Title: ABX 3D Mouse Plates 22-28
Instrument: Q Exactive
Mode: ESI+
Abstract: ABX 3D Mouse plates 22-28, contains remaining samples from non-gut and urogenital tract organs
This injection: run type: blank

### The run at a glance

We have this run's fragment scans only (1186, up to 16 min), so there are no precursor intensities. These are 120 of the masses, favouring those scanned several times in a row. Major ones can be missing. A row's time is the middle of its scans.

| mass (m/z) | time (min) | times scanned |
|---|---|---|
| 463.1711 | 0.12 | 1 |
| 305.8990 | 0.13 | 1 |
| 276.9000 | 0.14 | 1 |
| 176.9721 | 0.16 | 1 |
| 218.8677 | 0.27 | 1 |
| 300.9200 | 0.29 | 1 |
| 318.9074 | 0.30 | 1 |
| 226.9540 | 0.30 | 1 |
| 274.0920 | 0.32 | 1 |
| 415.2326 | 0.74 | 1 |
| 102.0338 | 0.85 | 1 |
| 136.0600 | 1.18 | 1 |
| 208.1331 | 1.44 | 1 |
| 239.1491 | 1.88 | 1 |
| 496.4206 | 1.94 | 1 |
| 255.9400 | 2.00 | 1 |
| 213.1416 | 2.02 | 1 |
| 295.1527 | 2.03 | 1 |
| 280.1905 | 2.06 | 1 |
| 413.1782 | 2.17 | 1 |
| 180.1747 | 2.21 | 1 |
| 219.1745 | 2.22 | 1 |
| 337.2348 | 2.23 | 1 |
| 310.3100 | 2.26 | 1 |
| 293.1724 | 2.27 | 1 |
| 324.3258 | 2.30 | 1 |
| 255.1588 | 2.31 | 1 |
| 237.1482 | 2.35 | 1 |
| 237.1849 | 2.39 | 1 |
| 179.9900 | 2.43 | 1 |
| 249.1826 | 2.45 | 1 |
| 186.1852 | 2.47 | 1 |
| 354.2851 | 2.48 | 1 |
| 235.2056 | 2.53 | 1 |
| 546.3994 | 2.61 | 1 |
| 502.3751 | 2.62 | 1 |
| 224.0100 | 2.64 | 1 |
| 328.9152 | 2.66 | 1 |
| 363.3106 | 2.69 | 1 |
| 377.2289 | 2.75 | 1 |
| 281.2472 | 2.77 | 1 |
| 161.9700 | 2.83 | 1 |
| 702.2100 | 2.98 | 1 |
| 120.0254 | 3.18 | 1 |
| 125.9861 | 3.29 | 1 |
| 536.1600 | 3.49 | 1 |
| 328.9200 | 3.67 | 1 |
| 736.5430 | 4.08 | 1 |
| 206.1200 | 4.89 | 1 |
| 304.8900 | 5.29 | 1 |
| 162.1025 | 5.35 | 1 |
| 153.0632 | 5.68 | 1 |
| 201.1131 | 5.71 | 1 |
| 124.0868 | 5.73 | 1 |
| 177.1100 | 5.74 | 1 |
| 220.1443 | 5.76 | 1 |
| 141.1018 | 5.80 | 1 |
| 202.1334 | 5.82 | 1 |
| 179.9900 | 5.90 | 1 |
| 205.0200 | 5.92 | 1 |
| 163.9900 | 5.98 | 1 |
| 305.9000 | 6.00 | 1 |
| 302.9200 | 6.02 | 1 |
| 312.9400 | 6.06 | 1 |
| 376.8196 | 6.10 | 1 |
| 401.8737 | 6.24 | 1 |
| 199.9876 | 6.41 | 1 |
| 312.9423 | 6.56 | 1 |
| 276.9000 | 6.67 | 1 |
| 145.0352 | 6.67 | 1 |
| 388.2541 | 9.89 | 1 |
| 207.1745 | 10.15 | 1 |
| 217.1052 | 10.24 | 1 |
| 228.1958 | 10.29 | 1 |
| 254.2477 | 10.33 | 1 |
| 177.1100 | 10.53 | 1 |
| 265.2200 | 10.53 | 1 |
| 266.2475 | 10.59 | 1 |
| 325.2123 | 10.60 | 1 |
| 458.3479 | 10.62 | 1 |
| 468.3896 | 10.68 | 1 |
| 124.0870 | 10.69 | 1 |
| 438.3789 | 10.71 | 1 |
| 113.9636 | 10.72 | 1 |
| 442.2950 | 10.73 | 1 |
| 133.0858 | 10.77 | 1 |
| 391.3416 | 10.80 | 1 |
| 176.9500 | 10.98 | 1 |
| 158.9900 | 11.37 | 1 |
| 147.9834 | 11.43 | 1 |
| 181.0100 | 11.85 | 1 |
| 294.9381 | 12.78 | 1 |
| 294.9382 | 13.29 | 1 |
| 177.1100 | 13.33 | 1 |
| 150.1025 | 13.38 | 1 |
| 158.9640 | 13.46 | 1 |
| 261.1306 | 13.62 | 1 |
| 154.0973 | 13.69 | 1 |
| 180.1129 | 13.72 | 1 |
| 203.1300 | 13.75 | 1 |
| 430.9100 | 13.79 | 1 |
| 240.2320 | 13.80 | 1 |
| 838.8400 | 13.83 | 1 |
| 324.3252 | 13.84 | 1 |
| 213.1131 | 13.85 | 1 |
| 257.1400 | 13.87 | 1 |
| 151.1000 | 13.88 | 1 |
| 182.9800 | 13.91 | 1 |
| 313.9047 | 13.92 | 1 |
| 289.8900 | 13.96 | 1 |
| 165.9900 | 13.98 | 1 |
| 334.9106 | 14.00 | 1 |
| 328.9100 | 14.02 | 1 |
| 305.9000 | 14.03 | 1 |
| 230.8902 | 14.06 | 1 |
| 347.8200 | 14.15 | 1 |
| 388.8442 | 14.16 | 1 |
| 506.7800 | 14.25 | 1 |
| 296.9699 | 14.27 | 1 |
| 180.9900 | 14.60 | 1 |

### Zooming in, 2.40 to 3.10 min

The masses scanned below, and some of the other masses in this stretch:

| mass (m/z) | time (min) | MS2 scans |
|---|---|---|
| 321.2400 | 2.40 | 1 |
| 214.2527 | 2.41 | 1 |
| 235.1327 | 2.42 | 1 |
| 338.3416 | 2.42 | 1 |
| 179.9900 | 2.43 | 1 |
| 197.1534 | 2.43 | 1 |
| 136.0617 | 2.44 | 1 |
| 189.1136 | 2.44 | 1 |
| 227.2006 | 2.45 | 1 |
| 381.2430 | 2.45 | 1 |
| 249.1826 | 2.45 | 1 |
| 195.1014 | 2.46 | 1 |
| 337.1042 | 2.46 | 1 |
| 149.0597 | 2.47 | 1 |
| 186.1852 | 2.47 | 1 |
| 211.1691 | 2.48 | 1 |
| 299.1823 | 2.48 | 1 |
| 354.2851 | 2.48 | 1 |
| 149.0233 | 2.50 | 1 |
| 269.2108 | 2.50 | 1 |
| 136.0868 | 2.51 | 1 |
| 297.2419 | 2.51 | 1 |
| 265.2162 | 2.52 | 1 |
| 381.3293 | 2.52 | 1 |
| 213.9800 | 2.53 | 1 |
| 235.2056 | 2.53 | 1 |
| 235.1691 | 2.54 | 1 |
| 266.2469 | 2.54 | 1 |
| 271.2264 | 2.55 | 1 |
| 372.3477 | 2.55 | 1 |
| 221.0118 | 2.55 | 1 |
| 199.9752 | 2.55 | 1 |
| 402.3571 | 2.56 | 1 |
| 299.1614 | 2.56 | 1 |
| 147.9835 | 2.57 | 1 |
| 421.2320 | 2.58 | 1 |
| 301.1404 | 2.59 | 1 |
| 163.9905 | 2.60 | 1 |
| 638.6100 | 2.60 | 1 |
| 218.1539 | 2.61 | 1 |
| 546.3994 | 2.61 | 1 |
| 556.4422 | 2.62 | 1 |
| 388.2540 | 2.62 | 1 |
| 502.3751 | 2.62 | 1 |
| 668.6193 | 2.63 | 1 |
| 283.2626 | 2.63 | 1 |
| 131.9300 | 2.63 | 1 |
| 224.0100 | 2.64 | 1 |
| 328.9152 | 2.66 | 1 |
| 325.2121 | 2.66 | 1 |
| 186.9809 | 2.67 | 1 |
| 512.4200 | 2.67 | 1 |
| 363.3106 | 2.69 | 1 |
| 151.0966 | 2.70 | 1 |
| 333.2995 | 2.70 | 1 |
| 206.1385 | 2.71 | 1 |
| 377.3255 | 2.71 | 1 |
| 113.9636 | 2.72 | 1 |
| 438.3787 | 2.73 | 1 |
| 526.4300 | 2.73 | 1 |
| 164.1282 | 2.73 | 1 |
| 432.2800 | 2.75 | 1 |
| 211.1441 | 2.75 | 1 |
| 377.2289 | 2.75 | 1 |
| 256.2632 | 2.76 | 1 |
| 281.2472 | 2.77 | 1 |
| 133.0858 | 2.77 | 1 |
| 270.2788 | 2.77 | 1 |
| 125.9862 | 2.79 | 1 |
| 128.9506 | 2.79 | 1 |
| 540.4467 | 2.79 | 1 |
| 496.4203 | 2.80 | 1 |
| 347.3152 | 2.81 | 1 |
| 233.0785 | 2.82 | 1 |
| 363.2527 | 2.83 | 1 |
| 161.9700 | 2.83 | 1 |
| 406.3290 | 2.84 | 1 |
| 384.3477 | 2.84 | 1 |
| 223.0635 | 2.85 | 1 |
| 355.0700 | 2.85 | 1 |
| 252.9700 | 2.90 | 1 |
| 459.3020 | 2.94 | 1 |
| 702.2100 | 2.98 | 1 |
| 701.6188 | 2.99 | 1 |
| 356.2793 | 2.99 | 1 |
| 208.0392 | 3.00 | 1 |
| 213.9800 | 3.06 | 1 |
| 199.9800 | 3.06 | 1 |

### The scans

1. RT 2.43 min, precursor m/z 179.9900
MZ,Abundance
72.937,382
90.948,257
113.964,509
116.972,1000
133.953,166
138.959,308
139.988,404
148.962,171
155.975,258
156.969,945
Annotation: Reads as inorganic or metal-containing ion. Estimated probability 0.80.

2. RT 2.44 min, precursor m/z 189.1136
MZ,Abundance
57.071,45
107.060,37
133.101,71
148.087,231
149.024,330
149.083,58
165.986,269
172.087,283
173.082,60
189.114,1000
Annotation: Composition C10H13N4+; not identified further. Estimated probability 0.92.
Peak assignments: 57.071 = C4H9+ (C6H4N4 lost); 107.060 = C6H7N2+ (C4H6N2 lost); 148.087 = C8H10N3+ (C2H3N lost); 149.083 = C7H9N4+ (C3H4 lost); 172.087 = C10H10N3+ (NH3 lost); 173.082 = C9H9N4+ (CH4 lost); 189.114 = C10H13N4+ precursor

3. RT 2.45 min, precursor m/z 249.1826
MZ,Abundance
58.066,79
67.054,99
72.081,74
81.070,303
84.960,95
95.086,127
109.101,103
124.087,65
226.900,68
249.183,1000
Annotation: Likely formula C14H26O2 ([M+Na]+, ion C14H26NaO2+). Another ion of the same compound would help confirm this. Estimated probability 0.89.
Peak assignments: 67.054 = C5H7+ (C9H19NaO2 lost); 81.070 = C6H9+ (C8H17NaO2 lost); 95.086 = C7H11+ (C7H15NaO2 lost); 109.101 = C8H13+ (C6H13NaO2 lost); 249.183 = C14H26NaO2+ precursor

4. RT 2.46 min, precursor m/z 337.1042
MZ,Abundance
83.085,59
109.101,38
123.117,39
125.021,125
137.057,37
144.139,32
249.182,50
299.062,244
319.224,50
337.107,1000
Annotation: Not annotated.

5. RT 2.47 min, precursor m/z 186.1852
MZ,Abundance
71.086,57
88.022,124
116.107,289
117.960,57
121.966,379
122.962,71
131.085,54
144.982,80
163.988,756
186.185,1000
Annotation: Composition C11H24NO+; not identified further. This scan alone may not settle the call.

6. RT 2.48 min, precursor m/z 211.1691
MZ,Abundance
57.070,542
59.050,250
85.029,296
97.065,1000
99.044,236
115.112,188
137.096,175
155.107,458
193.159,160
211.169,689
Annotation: Likely formula C13H22O2 ([M+H]+, ion C13H23O2+). Estimated probability 0.86. Class: Organooxygen compounds.
Peak assignments: 57.070 = C4H9+ (C9H14O2 lost); 59.050 = C3H7O+ (C10H16O lost); 85.029 = C4H5O2+ (C9H18 lost); 97.065 = C6H9O+ (C7H14O lost); 99.044 = C5H7O2+ (C8H16 lost); 115.112 = C7H15O+ (C6H8O lost); 137.096 = C9H13O+ (C4H10O lost); 155.107 = C9H15O2+ (C4H8 lost); 193.159 = C13H21O+ (H2O lost); 211.169 = C13H23O2+ precursor

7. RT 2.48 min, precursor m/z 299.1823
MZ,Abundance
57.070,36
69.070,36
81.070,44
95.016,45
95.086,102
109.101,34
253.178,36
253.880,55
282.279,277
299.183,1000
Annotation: Neutral losses: CH2O2 to 253.178.

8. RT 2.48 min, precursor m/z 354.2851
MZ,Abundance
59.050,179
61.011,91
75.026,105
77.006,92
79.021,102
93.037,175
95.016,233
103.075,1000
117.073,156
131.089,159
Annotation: Best ion formula, uncertain: C17H40NO6+. Estimated probability 0.58.
Peak assignments: 59.050 = C3H7O+; 103.075 = C5H11O2+

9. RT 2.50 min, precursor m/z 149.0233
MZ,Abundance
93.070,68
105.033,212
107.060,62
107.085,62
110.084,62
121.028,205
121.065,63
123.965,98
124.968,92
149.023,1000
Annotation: Composition C8H5O3+; not identified further.

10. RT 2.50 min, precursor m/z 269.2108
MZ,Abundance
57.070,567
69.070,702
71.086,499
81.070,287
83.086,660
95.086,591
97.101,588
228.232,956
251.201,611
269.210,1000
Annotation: Best ion formula, uncertain: C16H29O3+. Estimated probability 0.76.
Peak assignments: 57.070 = C4H9+; 69.070 = C5H9+; 71.086 = C5H11+ (C11H18O3 lost); 81.070 = C6H9+ (C10H20O3 lost); 83.086 = C6H11+ (C10H18O3 lost); 95.086 = C7H11+ (C9H18O3 lost); 97.101 = C7H13+ (C9H16O3 lost); 251.201 = C16H27O2+ (H2O lost); 269.210 = C16H29O3+ precursor

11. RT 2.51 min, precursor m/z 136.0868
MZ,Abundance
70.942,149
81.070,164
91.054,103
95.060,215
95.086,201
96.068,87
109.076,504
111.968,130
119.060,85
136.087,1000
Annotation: Composition C7H10N3+; not identified further. Estimated probability 1.00.
Peak assignments: 81.070 = C6H9+ (CHN3 lost); 95.060 = C5H7N2+ (C2H3N lost); 109.076 = C6H9N2+ (HCN lost); 119.060 = C7H7N2+ (NH3 lost); 136.087 = C7H10N3+ precursor

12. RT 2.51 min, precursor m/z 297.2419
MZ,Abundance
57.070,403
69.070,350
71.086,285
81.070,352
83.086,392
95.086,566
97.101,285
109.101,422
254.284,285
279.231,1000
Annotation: Composition C18H33O3+; not identified further. Estimated probability 1.00.
Peak assignments: 57.070 = C4H9+; 69.070 = C5H9+; 71.086 = C5H11+; 81.070 = C6H9+; 83.086 = C6H11+; 95.086 = C7H11+; 97.101 = C7H13+; 109.101 = C8H13+ (C10H20O3 lost); 279.231 = C18H31O2+ (H2O lost)

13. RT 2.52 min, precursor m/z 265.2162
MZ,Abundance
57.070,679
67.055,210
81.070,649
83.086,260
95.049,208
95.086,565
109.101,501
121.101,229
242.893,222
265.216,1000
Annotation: Composition C17H29O2+; not identified further. Estimated probability 1.00.
Peak assignments: 57.070 = C4H9+; 67.055 = C5H7+ (C12H22O2 lost); 81.070 = C6H9+ (C11H20O2 lost); 83.086 = C6H11+ (C11H18O2 lost); 95.049 = C6H7O+ (C11H22O lost); 95.086 = C7H11+ (C10H18O2 lost); 109.101 = C8H13+ (C9H16O2 lost); 121.101 = C9H13+ (C8H16O2 lost); 265.216 = C17H29O2+ precursor
Structure candidates for C17H28O2 [M+H]+, most likely first: 3,7,11-Trimethyl-2,6,10-dodecatrienyl acetate, CC(=O)OCC=C(C)CCC=C(C)CCC=C(C)C 12%; something else 88%

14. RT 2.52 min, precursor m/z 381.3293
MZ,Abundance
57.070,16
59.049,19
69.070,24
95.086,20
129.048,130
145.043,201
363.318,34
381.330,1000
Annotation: Neutral losses: H2O to 363.318.

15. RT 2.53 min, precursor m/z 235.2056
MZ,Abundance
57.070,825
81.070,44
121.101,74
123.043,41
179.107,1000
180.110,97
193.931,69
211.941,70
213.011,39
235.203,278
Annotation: Best ion formula, uncertain: C16H27O+. Another ion of the same compound would help confirm this.

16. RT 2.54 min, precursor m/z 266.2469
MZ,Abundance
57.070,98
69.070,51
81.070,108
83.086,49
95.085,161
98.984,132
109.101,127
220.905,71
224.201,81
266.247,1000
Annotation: Neutral losses: C3H6 to 224.201.

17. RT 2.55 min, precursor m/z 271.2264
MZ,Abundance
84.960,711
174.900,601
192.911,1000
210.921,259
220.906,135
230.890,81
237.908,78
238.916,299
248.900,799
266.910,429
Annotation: Reads as inorganic or metal-containing ion. Estimated probability 0.80.

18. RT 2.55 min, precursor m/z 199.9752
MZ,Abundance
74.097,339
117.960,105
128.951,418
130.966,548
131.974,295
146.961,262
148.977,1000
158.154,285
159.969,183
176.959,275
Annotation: Reads as inorganic or metal-containing ion. Estimated probability 0.80.

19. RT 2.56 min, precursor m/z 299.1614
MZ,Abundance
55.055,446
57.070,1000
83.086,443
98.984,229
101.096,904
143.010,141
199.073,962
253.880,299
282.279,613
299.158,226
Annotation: C12H27O6P, [M+H]+: Bis(2-butoxyethyl) hydrogen phosphate or an isomer (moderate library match). CCCCOCCOP(=O)(O)OCCOCCCC.
Peak assignments: 55.055 = C4H7+; 57.070 = C4H9+; 83.086 = C6H11+; 98.984 = H4O4P+; 101.096 = C6H13O+ (C6H15O5P lost); 143.010 = C2H8O5P+ (C10H20O lost); 199.073 = C6H16O5P+ (C6H12O lost)

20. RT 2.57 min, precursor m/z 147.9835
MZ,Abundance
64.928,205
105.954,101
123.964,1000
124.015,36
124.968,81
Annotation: Reads as inorganic or metal-containing ion. Estimated probability 0.80.

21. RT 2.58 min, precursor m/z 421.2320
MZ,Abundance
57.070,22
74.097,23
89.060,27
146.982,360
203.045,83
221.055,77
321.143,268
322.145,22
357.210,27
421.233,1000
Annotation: Likely formula C18H39O7P ([M+Na]+, ion C18H39NaO7P+). Estimated probability 0.99. Class: Organic phosphoric acids and derivatives.
Peak assignments: 57.070 = C4H9+; 89.060 = C4H9O2+; 146.982 = C2H5NaO4P+; 203.045 = C6H13NaO4P+; 221.055 = C6H15NaO5P+; 321.143 = C12H27NaO6P+ (C6H12O lost); 421.233 = C18H39NaO7P+ precursor

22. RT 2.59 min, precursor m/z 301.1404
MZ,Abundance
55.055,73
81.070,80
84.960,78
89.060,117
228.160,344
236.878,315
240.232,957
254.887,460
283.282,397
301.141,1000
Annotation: Unassigned.

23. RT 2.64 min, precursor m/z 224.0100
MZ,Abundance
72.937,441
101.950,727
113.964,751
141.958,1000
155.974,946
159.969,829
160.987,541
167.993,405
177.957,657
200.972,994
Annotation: Reads as inorganic or metal-containing ion. Estimated probability 0.80.

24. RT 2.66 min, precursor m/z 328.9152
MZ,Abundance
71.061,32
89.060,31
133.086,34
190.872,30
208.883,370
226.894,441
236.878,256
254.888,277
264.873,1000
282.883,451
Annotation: Reads as inorganic or metal-containing ion. Estimated probability 0.80.

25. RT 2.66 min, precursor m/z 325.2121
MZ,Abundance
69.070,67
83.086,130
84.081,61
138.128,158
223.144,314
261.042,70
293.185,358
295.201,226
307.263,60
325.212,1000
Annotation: Best ion formula, uncertain: C17H29N2O4+. Estimated probability 0.59.
Peak assignments: 69.070 = C5H9+; 83.086 = C6H11+; 84.081 = C5H10N+; 138.128 = C9H16N+ (C8H13NO4 lost); 223.144 = C12H19N2O2+ (C5H10O2 lost); 293.185 = C16H25N2O3+ (CH4O lost); 295.201 = C16H27N2O3+ (CH2O lost); 325.212 = C17H29N2O4+ precursor

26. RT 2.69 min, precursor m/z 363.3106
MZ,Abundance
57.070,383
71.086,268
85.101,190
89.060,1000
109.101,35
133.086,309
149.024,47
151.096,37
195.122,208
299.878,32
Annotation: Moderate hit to 3,6,9,12-Tetraoxatetracosan-1-ol, CCCCCCCCCCCCOCCOCCOCCOCCO; C20H42O5 as [M+H]+. The formula is firmer than the structure. Branching and double-bond position are not determined by this spectrum.
Peak assignments: 57.070 = C4H9+; 71.086 = C5H11+; 85.101 = C6H13+; 151.096 = C6H15O4+; 195.122 = C8H19O5+ (C12H24 lost)

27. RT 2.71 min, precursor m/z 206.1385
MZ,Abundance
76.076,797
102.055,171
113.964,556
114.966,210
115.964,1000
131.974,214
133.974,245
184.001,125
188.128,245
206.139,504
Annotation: Composition C9H20NO4+; not identified further. Much of the strong signal is not assigned to this ion.

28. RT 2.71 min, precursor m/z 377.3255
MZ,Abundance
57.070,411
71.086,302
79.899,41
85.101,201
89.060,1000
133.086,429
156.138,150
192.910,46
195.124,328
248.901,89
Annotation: [M+H]+ of C21H44O5; a weak lead is 2-[2-[2-(2-tridecoxyethoxy)ethoxy]ethoxy]ethanol, CCCCCCCCCCCCCOCCOCCOCCOCCO or something close to it. Estimated probability 0.52. Class: Organooxygen compounds.
Peak assignments: 57.070 = C4H9+; 71.086 = C5H11+; 85.101 = C6H13+; 195.124 = C8H19O5+ (C13H26 lost)
Structure candidates for C21H44O5 [M+H]+, most likely first: 2-[2-[2-(2-tridecoxyethoxy)ethoxy]ethoxy]ethanol, CCCCCCCCCCCCCOCCOCCOCCOCCO 35%; something else 65%

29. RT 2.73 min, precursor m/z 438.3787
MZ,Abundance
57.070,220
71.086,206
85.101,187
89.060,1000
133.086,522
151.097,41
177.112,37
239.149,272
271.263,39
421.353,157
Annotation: Likely formula C23H48O6 ([M+NH4]+, ion C23H52NO6+). Estimated probability 0.98. Class: Organooxygen compounds.
Peak assignments: 57.070 = C4H9+; 71.086 = C5H11+; 85.101 = C6H13+; 151.097 = C6H15O4+; 239.149 = C10H23O6+ (C13H29N lost); 421.353 = C23H49O6+ (NH3 lost)

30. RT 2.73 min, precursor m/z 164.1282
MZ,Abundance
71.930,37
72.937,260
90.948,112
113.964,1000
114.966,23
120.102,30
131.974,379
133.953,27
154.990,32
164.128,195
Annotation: Best ion formula, uncertain: C7H18NO3+. This spectrum alone may not be enough to confirm it. Much of the strong signal is not assigned to this ion.

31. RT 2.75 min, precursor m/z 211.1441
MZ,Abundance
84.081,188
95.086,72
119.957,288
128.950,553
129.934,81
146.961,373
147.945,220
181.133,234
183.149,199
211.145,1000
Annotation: Best ion formula, uncertain: C11H19N2O2+. Another ion of the same compound would help confirm this.

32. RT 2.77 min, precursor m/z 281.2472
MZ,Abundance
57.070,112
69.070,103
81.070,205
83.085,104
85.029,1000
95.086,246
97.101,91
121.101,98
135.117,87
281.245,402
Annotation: Composition C18H33O2+; not identified further. Estimated probability 0.99.
Peak assignments: 57.070 = C4H9+; 69.070 = C5H9+; 81.070 = C6H9+; 83.085 = C6H11+ (C12H22O2 lost); 85.029 = C4H5O2+ (C14H28 lost); 95.086 = C7H11+ (C11H22O2 lost); 97.101 = C7H13+ (C11H20O2 lost); 121.101 = C9H13+ (C9H20O2 lost); 135.117 = C10H15+ (C8H18O2 lost); 281.245 = C18H33O2+ precursor
Structure candidates for C18H32O2 [M+H]+, most likely first: CCCCCCCCCCCCC1CC(=O)C=C(C)O1 (in silico) 13%; 5,5-dihexylcyclohexane-1,3-dione, CCCCCCC1(CCCCCC)CC(=O)CC(=O)C1 7%; something else 80%

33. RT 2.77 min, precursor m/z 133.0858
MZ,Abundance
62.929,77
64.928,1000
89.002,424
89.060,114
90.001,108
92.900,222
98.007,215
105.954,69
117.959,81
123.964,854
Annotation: Best ion formula, uncertain: C6H13O3+. May be an in-source fragment. Much of the strong signal is not assigned to this ion.

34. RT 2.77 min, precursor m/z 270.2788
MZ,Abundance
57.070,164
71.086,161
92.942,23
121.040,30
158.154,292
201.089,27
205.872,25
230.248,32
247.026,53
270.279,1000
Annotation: Likely formula C17H35NO ([M+H]+, ion C17H36NO+). Estimated probability 0.95.
Peak assignments: 57.070 = C4H9+; 71.086 = C5H11+ (C12H25NO lost); 158.154 = C9H20NO+ (C8H16 lost); 230.248 = C14H32NO+ (C3H4 lost); 270.279 = C17H36NO+ precursor
Structure candidates for C17H35NO [M+H]+, most likely first: N,N-bis(2-ethylhexyl)formamide, CCCCC(CC)CN(C=O)CC(CC)CCCC 15%; N,N-dioctylformamide, CCCCCCCCN(C=O)CCCCCCCC 6%; N-octylnonanamide, CCCCCCCCNC(=O)CCCCCCCC 4%; something else 75%

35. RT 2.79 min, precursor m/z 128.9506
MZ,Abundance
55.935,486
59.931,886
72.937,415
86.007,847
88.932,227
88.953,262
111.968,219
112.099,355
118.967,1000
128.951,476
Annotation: Reads as inorganic or metal-containing ion. Estimated probability 0.80.

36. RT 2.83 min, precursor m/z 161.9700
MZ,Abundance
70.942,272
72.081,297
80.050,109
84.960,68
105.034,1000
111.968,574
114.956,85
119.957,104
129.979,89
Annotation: Unassigned.

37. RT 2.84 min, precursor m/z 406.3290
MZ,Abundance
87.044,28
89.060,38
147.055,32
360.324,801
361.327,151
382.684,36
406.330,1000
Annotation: Likely formula C23H45NO3 ([M+Na]+, ion C23H45NNaO3+). Another ion of the same compound would help confirm this. Estimated probability 0.74.
Peak assignments: 360.324 = C22H43NNaO+ (CH2O2 lost); 406.330 = C23H45NNaO3+ precursor

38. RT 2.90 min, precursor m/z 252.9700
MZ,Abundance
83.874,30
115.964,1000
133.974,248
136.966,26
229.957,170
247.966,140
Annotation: Reads as inorganic or metal-containing ion. Estimated probability 0.80.

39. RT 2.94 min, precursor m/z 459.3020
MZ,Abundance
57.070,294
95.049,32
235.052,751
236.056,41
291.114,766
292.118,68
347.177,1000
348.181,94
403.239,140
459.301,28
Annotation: Likely formula C28H43O3P ([M+H]+, ion C28H44O3P+). Estimated probability 0.91. Class: Benzene and substituted derivatives.
Peak assignments: 57.070 = C4H9+; 235.052 = C12H12O3P+; 291.114 = C16H20O3P+ (C12H24 lost); 347.177 = C20H28O3P+ (C8H16 lost); 403.239 = C24H36O3P+ (C4H8 lost); 459.301 = C28H44O3P+ precursor
Structure candidates for C28H43O3P [M+H]+, most likely first: bis(2,4-ditert-butylphenyl) hydrogen phosphite, CC(C)(C)c1ccc(OP(O)Oc2ccc(C(C)(C)C)cc2C(C)(C)C)c(C(C)(C)C)c1 30%; bis(3,5-ditert-butylphenyl) hydrogen phosphite, CC(C)(C)c1cc(OP(O)Oc2cc(C(C)(C)C)cc(C(C)(C)C)c2)cc(C(C)(C)C)c1 3%; bis(3,4-ditert-butylphenyl) hydrogen phosphite, CC(C)(C)c1ccc(OP(O)Oc2ccc(C(C)(C)C)c(C(C)(C)C)c2)cc1C(C)(C)C 3%; something else 64%

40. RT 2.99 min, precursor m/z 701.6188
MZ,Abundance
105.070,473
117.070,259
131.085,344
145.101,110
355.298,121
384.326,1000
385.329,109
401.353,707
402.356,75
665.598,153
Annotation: [M+H]+ of C44H80N2O4; a weak lead is CCCCCCC(O)CCCCCCCCCCC(=O)NCc1cccc(CNC(=O)CCCCCCCCCCC(O)CCCCCC)c1 or something close to it. Estimated probability 0.53. Class: Fatty Acyls.
Peak assignments: 105.070 = C8H9+; 117.070 = C9H9+; 131.085 = C10H11+; 145.101 = C11H13+; 384.326 = C26H42NO+; 401.353 = C26H45N2O+; 665.598 = C44H77N2O2+ (2 H2O lost)

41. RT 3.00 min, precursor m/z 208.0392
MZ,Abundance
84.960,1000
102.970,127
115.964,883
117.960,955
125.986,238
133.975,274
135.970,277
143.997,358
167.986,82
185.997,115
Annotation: Reads as inorganic or metal-containing ion. Estimated probability 0.80.

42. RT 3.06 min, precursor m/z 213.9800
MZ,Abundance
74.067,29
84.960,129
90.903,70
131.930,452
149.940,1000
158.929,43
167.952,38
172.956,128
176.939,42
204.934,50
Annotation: Reads as inorganic or metal-containing ion. Estimated probability 0.80.

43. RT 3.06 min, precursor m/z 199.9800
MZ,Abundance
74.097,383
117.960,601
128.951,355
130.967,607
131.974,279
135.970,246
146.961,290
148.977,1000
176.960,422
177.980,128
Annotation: Reads as inorganic or metal-containing ion. Estimated probability 0.65.

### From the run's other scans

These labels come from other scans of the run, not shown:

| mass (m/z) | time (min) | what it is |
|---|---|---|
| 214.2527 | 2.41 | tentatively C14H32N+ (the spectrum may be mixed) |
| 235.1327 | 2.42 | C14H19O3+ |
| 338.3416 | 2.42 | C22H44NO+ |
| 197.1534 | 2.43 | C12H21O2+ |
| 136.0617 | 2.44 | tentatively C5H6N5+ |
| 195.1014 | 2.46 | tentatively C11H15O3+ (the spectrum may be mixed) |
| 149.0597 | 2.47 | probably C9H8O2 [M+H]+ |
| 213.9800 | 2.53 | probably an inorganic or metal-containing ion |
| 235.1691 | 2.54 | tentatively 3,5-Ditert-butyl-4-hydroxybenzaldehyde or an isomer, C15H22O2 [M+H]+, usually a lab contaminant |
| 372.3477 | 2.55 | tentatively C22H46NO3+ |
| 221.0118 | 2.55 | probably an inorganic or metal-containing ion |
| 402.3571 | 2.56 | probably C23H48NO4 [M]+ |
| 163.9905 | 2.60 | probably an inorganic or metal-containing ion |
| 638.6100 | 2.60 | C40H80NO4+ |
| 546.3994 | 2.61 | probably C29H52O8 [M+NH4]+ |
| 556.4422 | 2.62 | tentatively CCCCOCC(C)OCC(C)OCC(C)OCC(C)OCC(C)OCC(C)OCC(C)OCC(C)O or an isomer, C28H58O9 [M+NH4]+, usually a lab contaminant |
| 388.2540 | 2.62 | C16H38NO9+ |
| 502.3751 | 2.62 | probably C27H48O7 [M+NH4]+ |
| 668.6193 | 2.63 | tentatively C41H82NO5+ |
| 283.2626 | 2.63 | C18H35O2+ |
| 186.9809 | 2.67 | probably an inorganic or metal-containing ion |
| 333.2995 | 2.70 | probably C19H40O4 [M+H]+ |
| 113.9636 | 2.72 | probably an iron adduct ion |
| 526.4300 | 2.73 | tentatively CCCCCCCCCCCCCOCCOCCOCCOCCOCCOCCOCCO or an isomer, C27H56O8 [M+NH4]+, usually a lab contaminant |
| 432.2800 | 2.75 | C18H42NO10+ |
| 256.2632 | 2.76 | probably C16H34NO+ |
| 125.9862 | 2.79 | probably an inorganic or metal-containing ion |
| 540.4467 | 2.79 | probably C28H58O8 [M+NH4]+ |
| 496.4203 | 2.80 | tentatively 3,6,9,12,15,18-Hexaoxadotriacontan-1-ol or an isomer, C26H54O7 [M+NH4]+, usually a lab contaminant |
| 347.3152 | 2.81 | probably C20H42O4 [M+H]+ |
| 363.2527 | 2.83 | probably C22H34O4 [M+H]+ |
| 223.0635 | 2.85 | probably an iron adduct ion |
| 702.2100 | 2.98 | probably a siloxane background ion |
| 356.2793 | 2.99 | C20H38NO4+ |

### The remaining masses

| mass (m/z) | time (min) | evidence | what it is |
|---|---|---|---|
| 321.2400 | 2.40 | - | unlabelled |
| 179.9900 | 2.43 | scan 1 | probably an inorganic or metal-containing ion |
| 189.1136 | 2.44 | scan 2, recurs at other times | C10H13N4+ (perhaps background, or a peak's tail) |
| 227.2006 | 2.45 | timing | probably [M+H]+ of the molecule that gives 249.1826 (C14H26O2) |
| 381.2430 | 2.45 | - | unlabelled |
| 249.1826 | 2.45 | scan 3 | probably C14H26O2 [M+Na]+ |
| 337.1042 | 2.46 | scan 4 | unlabelled |
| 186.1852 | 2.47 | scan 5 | probably C11H24NO+ |
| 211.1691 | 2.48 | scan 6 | probably C13H22O2 [M+H]+ |
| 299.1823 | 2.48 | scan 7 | unlabelled |
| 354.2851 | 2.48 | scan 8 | tentatively C17H40NO6+ |
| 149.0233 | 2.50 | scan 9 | probably C8H5O3+ |
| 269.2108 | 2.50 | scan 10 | tentatively C16H29O3+ |
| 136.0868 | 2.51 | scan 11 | C7H10N3+ |
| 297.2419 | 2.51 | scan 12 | C18H33O3+ |
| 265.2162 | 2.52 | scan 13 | C17H29O2+ |
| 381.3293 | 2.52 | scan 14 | unlabelled |
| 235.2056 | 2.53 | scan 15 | tentatively C16H27O+ |
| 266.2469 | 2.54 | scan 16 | unlabelled |
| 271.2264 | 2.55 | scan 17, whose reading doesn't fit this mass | unlabelled |
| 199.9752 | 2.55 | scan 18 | probably an inorganic or metal-containing ion |
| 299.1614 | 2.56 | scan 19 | tentatively Bis(2-butoxyethyl) hydrogen phosphate or an isomer, C12H27O6P [M+H]+, usually a lab contaminant |
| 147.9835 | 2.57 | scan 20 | probably an inorganic or metal-containing ion |
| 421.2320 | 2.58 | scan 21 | probably C18H39O7P [M+Na]+ |
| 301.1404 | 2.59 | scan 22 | unlabelled |
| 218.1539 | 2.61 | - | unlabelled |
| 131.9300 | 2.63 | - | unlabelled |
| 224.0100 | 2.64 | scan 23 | probably an inorganic or metal-containing ion |
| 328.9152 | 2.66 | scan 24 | probably an inorganic or metal-containing ion |
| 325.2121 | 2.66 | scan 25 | tentatively C17H29N2O4+ |
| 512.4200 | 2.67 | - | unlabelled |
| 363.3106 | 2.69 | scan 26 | tentatively 3,6,9,12-Tetraoxatetracosan-1-ol or an isomer, C20H42O5 [M+H]+, usually a lab contaminant |
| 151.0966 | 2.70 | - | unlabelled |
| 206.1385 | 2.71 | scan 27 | probably C9H20NO4+ (the spectrum may be mixed) |
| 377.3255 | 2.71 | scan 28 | tentatively 2-[2-[2-(2-tridecoxyethoxy)ethoxy]ethoxy]ethanol or an isomer, C21H44O5 [M+H]+, usually a lab contaminant |
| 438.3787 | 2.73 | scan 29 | probably C23H48O6 [M+NH4]+ |
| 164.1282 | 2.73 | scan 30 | tentatively C7H18NO3+ (the spectrum may be mixed) |
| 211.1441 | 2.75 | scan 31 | tentatively C11H19N2O2+ |
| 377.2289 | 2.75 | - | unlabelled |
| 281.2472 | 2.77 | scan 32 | C18H33O2+ |
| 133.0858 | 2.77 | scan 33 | tentatively C6H13O3+ (the spectrum may be mixed) |
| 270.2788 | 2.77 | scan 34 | probably C17H35NO [M+H]+ |
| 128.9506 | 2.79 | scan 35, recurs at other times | probably an inorganic or metal-containing ion (perhaps background, or a peak's tail) |
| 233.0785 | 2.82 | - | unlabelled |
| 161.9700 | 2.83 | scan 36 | unlabelled |
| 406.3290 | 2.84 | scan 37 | probably C23H45NO3 [M+Na]+ |
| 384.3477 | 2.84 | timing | probably [M+H]+ of the molecule that gives 406.3290 (C23H45NO3) |
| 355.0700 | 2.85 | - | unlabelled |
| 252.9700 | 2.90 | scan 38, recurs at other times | probably an inorganic or metal-containing ion (perhaps background, or a peak's tail) |
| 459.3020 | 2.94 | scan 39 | probably C28H43O3P [M+H]+ |
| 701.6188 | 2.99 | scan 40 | tentatively CCCCCCC(O)CCCCCCCCCCC(=O)NCc1cccc(CNC(=O)CCCCCCCCCCC(O)CCCCCC)c1 or an isomer, C44H80N2O4 [M+H]+, usually a lab contaminant |
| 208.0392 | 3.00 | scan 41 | probably an inorganic or metal-containing ion |
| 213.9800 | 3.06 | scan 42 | probably an inorganic or metal-containing ion |
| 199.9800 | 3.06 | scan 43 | probably an inorganic or metal-containing ion |

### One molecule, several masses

- At 2.45 min, 2 masses probably come from one molecule, C14H26O2: 249.1826 [M+Na]+ and 227.2006 [M+H]+.
- At 2.84 min, 2 masses probably come from one molecule, C23H45NO3: 406.3290 [M+Na]+ and 384.3477 [M+H]+.